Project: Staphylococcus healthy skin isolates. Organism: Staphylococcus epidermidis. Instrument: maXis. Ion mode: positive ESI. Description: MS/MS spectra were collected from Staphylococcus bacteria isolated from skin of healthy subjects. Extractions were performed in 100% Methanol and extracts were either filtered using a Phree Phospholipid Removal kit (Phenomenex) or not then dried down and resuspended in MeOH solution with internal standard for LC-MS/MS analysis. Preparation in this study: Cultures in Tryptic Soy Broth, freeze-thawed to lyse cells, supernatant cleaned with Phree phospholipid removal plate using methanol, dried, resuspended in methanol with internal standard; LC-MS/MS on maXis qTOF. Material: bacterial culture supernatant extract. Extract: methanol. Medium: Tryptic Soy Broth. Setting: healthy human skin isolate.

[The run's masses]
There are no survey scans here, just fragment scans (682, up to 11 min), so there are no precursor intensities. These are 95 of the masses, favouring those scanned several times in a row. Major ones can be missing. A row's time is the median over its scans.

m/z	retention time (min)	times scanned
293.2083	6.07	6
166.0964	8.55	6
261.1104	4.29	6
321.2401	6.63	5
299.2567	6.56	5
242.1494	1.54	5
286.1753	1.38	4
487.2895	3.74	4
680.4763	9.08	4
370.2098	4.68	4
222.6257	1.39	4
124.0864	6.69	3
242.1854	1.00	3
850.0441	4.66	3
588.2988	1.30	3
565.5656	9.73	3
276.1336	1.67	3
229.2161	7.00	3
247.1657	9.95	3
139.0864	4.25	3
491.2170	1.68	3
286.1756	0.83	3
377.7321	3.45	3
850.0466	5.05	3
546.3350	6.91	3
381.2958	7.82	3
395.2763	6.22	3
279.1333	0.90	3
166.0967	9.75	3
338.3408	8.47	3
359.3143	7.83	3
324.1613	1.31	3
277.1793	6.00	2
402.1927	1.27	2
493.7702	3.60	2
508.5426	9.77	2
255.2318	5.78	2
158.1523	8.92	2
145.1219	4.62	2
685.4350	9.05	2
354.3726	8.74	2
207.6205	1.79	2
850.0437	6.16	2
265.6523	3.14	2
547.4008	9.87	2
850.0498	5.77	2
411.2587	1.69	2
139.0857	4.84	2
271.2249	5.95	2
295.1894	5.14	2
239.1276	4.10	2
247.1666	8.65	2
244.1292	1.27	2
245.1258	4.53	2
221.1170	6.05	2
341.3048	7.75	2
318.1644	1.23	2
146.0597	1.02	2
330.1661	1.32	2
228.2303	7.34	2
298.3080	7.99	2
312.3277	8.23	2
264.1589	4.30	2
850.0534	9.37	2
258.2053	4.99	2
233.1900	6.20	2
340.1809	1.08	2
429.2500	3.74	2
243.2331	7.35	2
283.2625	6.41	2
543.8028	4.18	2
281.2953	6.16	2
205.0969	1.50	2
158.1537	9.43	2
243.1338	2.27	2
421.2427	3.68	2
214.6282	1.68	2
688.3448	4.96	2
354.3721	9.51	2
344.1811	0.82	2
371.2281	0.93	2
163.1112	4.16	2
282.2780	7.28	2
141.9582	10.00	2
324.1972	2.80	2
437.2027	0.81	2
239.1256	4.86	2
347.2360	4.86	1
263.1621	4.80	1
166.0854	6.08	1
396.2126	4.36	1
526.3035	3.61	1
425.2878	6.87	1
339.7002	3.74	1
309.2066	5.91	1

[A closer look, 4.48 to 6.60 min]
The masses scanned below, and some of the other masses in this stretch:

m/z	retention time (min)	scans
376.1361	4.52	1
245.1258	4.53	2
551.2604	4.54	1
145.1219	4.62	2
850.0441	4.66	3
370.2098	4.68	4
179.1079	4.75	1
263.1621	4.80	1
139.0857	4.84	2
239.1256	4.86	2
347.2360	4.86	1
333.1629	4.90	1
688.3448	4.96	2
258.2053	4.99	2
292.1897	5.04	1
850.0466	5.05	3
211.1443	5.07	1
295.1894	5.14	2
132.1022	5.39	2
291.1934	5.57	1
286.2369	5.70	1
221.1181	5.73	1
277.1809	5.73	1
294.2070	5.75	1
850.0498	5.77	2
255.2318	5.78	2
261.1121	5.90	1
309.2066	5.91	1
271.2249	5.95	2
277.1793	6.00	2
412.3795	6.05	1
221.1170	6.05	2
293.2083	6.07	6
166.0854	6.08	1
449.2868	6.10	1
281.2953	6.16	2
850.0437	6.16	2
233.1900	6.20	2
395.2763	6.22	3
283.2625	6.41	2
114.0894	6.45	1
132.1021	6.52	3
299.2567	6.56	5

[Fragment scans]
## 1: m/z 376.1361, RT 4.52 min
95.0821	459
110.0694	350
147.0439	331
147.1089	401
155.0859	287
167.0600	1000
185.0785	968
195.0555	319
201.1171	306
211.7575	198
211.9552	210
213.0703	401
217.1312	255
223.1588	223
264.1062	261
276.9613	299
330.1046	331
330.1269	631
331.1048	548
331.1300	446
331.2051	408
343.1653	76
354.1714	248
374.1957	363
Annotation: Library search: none. Tentative formulas, best first: C15H26N3O4S2+, score 0.11.

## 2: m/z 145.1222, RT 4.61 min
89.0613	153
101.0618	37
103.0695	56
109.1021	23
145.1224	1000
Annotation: Ion C8H17O2+, likely [M+H]+ of C8H16O2; structure open. (p = 0.86).
Ranked candidates for C8H16O2 [M+H]+:
Isobutyl butyrate, CCCC(=O)OCC(C)C, p=34%
Methyl heptanoate, CCCCCCC(=O)OC, p=15%
octanoate, CCCCCCCC(=O)O, p=11%
Isobutyl isobutyrate, CC(C)COC(=O)C(C)C, p=7%
other, p=33%

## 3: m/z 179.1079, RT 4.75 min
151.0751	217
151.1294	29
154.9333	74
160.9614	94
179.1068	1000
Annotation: Best ion formula, uncertain: C11H15O2+. (p = 0.54).
Ranked candidates for C11H14O2 [M+H]+:
Methyl eugenol, C=CCc1ccc(OC)c(OC)c1, p=34%
other, p=66%

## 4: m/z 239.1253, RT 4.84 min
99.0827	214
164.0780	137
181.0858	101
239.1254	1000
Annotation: The ion is C11H20NaO4+. Another ion of the same compound would help confirm this.

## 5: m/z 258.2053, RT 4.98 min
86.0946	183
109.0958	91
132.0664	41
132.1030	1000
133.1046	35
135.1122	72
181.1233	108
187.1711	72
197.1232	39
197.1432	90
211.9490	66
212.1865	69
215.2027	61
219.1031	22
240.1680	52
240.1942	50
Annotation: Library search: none. Tentative formulas, best first: C14H28NO3+, score 0.91. The first would be C14H27NO3 as [M+H]+. Low-mass fragments fit 86.0946 C5H12N+.

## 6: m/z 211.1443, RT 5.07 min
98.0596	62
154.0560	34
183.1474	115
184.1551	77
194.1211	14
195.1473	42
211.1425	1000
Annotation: Ion C11H19N2O2+, likely [M+H]+ of C11H18N2O2; structure open. (p = 0.88). Class: Carboxylic acids and derivatives.
Ranked candidates for C11H18N2O2 [M+H]+:
Cyclo(proline-leucine), CC(C)CC1NC(=O)C2CCCN2C1=O, p=35%
other, p=65%

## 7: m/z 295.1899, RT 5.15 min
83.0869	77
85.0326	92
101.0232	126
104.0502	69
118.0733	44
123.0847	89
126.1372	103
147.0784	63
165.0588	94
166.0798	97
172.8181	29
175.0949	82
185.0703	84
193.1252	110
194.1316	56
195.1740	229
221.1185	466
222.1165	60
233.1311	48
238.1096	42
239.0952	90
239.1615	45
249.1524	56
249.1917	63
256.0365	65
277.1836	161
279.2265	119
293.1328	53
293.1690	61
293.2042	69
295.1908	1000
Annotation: Assigned ions: 221.1185 C13H17O3+, 195.1740 C13H23O+, 175.0949 C8H15O4+, 147.0784 C10H11O+, 101.0232 C4H5O3+, 83.0869 C6H11+. Best ion formula, uncertain: C17H27O4+.

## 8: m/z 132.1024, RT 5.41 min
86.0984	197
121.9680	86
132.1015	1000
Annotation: The ion is C6H14NO2+. This scan alone may not settle the call.

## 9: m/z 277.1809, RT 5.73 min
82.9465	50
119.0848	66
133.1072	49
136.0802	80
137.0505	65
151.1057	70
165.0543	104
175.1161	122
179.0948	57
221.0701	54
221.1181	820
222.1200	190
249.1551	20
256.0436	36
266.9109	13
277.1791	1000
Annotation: Best ion formula, uncertain: C17H25O3+. This scan alone may not settle the call. (p = 0.81)

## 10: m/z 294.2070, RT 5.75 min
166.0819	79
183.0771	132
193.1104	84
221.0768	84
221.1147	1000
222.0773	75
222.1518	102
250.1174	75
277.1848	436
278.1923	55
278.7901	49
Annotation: The ion is C17H28NO3+. This scan alone may not settle the call. (p = 0.98)

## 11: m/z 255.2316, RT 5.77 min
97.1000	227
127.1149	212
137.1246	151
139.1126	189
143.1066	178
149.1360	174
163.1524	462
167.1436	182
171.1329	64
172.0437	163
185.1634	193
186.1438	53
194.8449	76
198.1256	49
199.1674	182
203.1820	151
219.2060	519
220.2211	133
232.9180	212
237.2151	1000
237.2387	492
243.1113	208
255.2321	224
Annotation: Fragments: 199.1674 C12H23O2+, 167.1436 C11H19O+, 139.1126 C9H15O+, 97.1000 C7H13+. Ion C16H31O2+, likely [M+H]+ of C16H30O2; structure open. Some main peaks are unassigned, so the spectrum may be mixed.

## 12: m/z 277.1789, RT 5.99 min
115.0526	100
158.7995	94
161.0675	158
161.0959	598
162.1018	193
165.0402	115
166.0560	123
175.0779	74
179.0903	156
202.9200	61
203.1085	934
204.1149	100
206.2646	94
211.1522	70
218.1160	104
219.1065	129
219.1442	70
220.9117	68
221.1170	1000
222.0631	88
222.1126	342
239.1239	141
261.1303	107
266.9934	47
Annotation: Best ion formula, uncertain: C17H25O3+. (p = 0.80)

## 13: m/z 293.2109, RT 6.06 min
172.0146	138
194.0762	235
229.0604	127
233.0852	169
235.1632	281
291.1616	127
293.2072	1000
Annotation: Best ion formula, uncertain: C18H29O3+. This scan alone may not settle the call.

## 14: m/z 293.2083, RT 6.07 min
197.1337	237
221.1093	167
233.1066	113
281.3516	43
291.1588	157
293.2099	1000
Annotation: Best ion formula, uncertain: C18H29O3+. This scan alone may not settle the call.

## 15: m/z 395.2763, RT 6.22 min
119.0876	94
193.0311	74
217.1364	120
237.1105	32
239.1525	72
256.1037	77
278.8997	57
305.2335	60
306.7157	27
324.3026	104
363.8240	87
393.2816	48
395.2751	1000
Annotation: Best ion formula, uncertain: C21H40NaO5+. Another ion of the same compound would help confirm this.

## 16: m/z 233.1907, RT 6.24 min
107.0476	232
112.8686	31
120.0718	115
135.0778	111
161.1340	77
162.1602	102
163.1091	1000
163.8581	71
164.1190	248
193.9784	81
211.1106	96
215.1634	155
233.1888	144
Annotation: The ion is C16H25O+. This scan alone may not settle the call. Some main peaks are unassigned, so the spectrum may be mixed.

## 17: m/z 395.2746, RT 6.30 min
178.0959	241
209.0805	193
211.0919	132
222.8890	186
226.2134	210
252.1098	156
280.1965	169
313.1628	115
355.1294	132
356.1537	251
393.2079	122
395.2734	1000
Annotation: Best ion formula, uncertain: C21H40NaO5+. Another ion of the same compound would help confirm this.

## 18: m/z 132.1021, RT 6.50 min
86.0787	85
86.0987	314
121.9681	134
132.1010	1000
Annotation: The ion is C6H14NO2+.

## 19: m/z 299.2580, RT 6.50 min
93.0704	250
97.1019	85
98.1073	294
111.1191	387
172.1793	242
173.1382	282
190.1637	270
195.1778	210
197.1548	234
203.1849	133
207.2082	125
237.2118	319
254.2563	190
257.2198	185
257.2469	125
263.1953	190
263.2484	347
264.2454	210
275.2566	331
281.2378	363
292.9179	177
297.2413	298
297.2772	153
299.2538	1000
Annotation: The ion is C18H35O3+. This scan alone may not settle the call.

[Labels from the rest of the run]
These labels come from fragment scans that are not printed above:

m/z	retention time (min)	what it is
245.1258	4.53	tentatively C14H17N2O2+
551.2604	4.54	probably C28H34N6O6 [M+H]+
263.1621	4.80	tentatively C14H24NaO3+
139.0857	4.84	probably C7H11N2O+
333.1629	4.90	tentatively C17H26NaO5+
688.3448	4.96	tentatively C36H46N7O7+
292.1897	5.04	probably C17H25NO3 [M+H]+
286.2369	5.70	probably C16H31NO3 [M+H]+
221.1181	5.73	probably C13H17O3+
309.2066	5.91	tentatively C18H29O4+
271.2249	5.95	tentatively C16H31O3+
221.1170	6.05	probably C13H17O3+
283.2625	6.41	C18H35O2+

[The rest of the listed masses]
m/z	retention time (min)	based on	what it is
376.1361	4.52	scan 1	unknown
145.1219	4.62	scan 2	probably C8H16O2 [M+H]+
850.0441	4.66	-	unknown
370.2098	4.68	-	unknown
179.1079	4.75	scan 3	tentatively C11H15O2+
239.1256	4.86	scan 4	probably C11H20NaO4+
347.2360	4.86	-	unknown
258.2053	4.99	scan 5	unknown
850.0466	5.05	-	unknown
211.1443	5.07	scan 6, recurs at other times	probably C11H18N2O2 [M+H]+ (perhaps background, or a peak's tail)
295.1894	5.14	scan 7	tentatively C17H27O4+
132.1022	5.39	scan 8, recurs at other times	probably C6H14NO2+ (perhaps background, or a peak's tail)
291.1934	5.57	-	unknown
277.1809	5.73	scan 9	tentatively C17H25O3+
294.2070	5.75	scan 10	probably C17H28NO3+
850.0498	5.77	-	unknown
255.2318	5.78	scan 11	probably C16H30O2 [M+H]+ (the spectrum may be mixed)
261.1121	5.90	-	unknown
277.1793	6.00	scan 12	tentatively C17H25O3+
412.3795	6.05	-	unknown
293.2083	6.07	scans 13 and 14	tentatively C18H29O3+
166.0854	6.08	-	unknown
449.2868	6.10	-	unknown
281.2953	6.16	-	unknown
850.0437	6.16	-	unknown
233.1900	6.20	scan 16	probably C16H25O+ (the spectrum may be mixed)
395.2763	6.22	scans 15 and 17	tentatively C21H40NaO5+
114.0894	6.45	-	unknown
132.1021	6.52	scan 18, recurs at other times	probably C6H14NO2+ (perhaps background, or a peak's tail)
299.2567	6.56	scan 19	probably C18H35O3+